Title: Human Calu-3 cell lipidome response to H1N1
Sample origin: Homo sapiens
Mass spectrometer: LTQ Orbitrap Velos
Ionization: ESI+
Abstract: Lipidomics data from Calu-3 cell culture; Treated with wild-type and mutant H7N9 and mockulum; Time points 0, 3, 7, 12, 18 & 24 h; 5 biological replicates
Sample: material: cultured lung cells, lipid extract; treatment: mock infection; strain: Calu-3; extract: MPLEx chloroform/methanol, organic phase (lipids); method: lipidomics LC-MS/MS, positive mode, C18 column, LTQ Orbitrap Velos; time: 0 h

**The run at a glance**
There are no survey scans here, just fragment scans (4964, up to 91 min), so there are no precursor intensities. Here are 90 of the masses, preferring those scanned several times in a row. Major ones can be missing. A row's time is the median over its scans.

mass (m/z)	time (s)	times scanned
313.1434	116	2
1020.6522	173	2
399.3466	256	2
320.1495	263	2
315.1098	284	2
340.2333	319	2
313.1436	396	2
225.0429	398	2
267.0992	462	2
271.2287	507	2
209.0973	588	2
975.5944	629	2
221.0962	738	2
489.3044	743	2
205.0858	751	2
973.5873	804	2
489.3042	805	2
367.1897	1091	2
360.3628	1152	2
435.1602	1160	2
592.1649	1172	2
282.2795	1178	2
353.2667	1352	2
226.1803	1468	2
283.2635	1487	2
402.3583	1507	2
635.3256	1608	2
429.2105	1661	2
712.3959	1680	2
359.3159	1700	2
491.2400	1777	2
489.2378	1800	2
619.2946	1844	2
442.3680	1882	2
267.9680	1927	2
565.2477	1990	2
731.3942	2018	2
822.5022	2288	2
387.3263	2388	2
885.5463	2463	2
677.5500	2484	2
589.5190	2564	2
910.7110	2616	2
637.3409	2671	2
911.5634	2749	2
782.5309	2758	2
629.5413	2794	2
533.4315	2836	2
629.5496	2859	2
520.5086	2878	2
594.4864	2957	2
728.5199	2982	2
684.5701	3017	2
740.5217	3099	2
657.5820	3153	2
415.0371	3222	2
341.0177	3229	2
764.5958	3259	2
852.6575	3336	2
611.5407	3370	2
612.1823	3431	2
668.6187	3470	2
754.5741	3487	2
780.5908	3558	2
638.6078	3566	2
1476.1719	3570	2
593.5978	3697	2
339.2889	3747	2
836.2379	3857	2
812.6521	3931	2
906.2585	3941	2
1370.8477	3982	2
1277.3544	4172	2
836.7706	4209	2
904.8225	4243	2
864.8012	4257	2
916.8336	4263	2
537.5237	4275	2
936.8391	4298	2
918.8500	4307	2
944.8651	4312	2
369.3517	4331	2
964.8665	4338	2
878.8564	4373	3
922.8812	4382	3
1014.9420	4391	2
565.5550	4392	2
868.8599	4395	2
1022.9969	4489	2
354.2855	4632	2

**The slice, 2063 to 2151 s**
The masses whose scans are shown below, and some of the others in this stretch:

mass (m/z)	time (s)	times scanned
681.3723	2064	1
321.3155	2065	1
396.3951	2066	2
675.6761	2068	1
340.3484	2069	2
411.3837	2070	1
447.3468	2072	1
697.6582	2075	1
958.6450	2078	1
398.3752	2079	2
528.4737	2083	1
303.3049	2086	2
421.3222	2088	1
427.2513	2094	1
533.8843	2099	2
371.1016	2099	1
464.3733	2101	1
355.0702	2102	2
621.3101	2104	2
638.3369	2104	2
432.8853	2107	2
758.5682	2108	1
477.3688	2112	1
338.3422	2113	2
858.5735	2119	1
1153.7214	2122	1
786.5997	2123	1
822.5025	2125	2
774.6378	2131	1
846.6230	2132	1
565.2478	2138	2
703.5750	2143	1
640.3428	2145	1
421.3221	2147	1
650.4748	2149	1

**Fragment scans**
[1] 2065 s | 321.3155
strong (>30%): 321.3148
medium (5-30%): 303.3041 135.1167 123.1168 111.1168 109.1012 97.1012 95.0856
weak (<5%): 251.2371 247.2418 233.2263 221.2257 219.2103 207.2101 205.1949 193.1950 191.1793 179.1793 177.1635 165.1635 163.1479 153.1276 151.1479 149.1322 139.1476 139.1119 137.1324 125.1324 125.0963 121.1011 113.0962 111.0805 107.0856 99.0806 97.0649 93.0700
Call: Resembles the [M+H-H2O]+ spectrum of Lactobacillic acid (CCCCCCC1CC1CCCCCCCCCC(=O)O, m/z 279.2682); the precursor differs by +C3H6. Ion formula C22H41O+.
Fragment ions: 321.3148 = precursor; 303.3041 = C22H39+ (loss of H2O); 251.2371 = C17H31O+ (loss of C5H10); 247.2418 = C18H31+ (loss of C4H10O); 233.2263 = C17H29+ (loss of C5H12O); 221.2257 = C16H29+; 219.2103 = C16H27+; 207.2101 = C15H27+; 205.1949 = C15H25+; 193.1950 = C14H25+; 191.1793 = C14H23+; 179.1793 = C13H23+; 177.1635 = C13H21+; 165.1635 = C12H21+; 163.1479 = C12H19+; 153.1276 = C10H17O+; 151.1479 = C11H19+; 149.1322 = C11H17+; 139.1476 = C10H19+; 139.1119 = C9H15O+; 137.1324 = C10H17+; 135.1167 = C10H15+; 125.1324 = C9H17+; 125.0963 = C8H13O+; 123.1168 = C9H15+; 121.1011 = C9H13+; 113.0962 = C7H13O+; 111.1168 = C8H15+; 111.0805 = C7H11O+; 109.1012 = C8H13+; 107.0856 = C8H11+; 99.0806 = C6H11O+; 97.1012 = C7H13+; 97.0649 = C6H9O+; 95.0856 = C7H11+; 93.0700 = C7H9+

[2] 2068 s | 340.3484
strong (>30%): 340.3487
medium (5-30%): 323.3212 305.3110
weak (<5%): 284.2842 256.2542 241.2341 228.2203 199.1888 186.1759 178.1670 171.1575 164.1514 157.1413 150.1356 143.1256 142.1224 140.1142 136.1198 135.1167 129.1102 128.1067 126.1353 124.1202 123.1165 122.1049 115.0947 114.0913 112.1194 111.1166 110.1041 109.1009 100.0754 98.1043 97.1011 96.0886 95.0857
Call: Mass differences fit NH3 to 323.3212, H2O + NH3 to 305.3110. Small ions: 123.1165 C9H15+, 114.0913 C6H12NO+, 111.1166 C8H15+, 109.1009 C8H13+, 97.1011 C7H13+, 95.0857 C7H11+.

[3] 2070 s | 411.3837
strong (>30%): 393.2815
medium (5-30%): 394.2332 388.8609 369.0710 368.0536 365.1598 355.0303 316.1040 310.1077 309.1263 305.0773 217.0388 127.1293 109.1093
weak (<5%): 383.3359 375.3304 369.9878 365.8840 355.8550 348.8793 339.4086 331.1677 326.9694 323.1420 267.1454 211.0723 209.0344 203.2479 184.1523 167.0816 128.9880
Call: Tentative composition C26H51O3+. This scan alone may not settle the call. Much of the strong signal is not assigned to this ion.

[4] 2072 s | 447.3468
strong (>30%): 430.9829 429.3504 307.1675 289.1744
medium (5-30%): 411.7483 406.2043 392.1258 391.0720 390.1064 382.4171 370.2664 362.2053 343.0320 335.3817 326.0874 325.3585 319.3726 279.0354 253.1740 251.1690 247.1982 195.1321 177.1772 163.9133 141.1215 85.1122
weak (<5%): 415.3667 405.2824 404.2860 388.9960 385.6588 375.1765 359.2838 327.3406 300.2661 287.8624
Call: Tentative composition C28H47O4+. Much of the strong signal is not assigned to this ion.

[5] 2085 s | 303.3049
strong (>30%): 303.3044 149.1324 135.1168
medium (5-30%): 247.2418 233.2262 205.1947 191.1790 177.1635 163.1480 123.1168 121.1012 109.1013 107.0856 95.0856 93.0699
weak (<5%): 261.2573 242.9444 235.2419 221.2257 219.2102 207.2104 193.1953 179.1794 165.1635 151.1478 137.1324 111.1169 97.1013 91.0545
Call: Composition C22H39+; not identified further.
Fragment ions: 303.3044 = precursor; 261.2573 = C19H33+ (loss of C3H6); 247.2418 = C18H31+ (loss of C4H8); 233.2262 = C17H29+ (loss of C5H10); 221.2257 = C16H29+ (loss of C6H10); 219.2102 = C16H27+ (loss of C6H12); 205.1947 = C15H25+ (loss of C7H14); 191.1790 = C14H23+; 177.1635 = C13H21+; 163.1480 = C12H19+; 151.1478 = C11H19+; 149.1324 = C11H17+; 137.1324 = C10H17+; 135.1168 = C10H15+; 123.1168 = C9H15+; 121.1012 = C9H13+; 111.1169 = C8H15+; 109.1013 = C8H13+; 107.0856 = C8H11+; 97.1013 = C7H13+; 95.0856 = C7H11+; 93.0699 = C7H9+
Structure candidates for C22H38 [M+H]+, most likely first: CCC=CCC=CCC=CCC=CCCCCCCCCC (in silico) (0.11); none of these (0.89)

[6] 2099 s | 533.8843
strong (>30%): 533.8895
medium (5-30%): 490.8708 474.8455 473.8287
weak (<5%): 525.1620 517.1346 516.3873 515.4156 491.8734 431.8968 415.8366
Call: Reads as inorganic or metal-containing ion.

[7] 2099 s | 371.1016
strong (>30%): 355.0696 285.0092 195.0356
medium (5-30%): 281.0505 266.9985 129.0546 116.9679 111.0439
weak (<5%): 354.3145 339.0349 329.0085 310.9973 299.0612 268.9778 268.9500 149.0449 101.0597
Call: Reads as siloxane background ion.

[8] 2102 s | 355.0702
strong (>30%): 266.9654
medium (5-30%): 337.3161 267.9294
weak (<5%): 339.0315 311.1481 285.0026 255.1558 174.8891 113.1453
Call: Reads as siloxane background ion. This scan alone may not settle the call.

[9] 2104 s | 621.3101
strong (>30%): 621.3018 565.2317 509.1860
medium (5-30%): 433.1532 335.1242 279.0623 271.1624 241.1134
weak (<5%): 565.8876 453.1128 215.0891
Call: Composition C33H51O7P2+; not identified further. This scan alone may not settle the call.

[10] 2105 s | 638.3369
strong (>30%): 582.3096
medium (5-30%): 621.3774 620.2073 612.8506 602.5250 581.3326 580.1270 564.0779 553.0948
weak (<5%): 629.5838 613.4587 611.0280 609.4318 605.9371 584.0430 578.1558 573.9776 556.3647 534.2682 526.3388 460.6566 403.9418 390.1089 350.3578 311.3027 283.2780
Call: Tentative composition C33H54NO7P2+. Another ion of the same compound would help confirm this.
Fragment ions: 582.3096 = C30H50NO6P2+ (loss of C3H4O)

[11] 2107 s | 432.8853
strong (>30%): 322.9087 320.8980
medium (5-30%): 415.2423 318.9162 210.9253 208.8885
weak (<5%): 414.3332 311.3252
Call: Reads as inorganic or metal-containing ion.

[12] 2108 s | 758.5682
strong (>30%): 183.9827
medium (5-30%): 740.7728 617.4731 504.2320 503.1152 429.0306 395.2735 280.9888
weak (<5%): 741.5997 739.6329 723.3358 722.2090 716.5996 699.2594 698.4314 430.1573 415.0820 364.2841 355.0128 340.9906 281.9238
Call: Tentative composition C42H81NO8P+. This scan alone may not settle the call. Much of the strong signal is not assigned to this ion.

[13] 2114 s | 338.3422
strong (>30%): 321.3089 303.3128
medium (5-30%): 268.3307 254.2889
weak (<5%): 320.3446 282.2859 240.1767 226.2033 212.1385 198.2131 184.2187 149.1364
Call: Tentative composition C22H44NO+. This scan alone may not settle the call. Much of the strong signal is not assigned to this ion.

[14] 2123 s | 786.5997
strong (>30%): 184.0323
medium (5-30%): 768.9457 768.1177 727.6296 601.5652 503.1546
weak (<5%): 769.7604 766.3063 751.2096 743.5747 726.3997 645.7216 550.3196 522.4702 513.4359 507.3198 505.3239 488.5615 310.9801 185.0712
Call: Tentative composition C44H85NO8P+.

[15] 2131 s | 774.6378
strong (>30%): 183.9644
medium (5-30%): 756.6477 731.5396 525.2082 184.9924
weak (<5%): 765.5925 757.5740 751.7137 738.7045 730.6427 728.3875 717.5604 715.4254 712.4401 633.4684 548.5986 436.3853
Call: Tentatively the lipid PC O-36:1 (C44H88NO7P, [M+H]+).
Fragment ions: 183.9644 = C2H3NO7P+

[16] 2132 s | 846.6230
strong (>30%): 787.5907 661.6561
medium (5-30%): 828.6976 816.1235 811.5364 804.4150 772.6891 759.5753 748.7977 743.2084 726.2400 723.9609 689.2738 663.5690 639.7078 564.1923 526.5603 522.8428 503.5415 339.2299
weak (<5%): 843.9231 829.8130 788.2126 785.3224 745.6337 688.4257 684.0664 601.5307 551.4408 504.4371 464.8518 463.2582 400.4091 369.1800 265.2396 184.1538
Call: Tentative composition C46H86NO12+. What was isolated is the M+2 isotope of that ion.

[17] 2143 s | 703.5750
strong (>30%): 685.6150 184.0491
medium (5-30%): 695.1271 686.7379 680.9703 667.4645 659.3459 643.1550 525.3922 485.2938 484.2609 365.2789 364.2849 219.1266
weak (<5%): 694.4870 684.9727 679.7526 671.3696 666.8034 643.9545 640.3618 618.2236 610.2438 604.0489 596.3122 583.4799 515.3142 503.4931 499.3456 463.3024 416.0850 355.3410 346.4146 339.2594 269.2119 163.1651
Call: Tentatively the lipid PE-Cer 37:1;O2 (C39H79N2O6P, [M+H]+).
Fragment ions: 583.4799 = C30H68N2O6P+; 365.2789 = C21H37N2O3+; 364.2849 = C22H38NO3+

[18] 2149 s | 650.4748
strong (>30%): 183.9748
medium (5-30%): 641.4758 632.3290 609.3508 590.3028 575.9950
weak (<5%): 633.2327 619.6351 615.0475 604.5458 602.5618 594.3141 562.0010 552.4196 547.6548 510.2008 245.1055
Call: Tentative composition C34H69NO8P+. This scan alone may not settle the call. Much of the strong signal is not assigned to this ion.

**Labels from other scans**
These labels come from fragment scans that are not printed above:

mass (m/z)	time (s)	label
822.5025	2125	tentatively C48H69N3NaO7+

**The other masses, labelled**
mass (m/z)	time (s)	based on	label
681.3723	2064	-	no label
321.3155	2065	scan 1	C22H41O+
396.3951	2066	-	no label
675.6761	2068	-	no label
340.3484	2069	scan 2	no label
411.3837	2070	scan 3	tentatively C26H51O3+ (the spectrum may be mixed)
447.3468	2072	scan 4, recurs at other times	tentatively C28H47O4+ (the spectrum may be mixed) (perhaps background, or a peak's tail)
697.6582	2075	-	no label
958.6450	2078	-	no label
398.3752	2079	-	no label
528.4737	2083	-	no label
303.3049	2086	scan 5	C22H39+
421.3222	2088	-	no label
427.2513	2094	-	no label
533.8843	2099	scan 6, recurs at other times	probably an inorganic or metal-containing ion (perhaps background, or a peak's tail)
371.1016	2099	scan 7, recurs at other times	probably a siloxane background ion (perhaps background, or a peak's tail)
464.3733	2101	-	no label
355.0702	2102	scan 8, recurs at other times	probably a siloxane background ion (perhaps background, or a peak's tail)
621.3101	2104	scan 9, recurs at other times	probably C33H51O7P2+ (perhaps background, or a peak's tail)
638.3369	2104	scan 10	tentatively C33H54NO7P2+
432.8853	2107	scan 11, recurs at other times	probably an inorganic or metal-containing ion (perhaps background, or a peak's tail)
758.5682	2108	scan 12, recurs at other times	tentatively C42H81NO8P+ (the spectrum may be mixed) (perhaps background, or a peak's tail)
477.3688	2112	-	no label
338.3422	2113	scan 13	tentatively C22H44NO+ (the spectrum may be mixed)
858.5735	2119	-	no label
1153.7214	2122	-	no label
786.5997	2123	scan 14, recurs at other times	tentatively C44H85NO8P+ (perhaps background, or a peak's tail)
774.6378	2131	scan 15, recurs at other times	tentatively PC O-36:1, C44H88NO7P [M+H]+ (perhaps background, or a peak's tail)
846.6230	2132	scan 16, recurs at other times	perhaps an isotope peak of C46H86NO12+ (perhaps background, or a peak's tail)
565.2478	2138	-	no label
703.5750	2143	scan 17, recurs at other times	tentatively PE-Cer 37:1;O2, C39H79N2O6P [M+H]+ (perhaps background, or a peak's tail)
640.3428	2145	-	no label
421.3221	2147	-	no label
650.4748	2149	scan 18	tentatively C34H69NO8P+ (the spectrum may be mixed)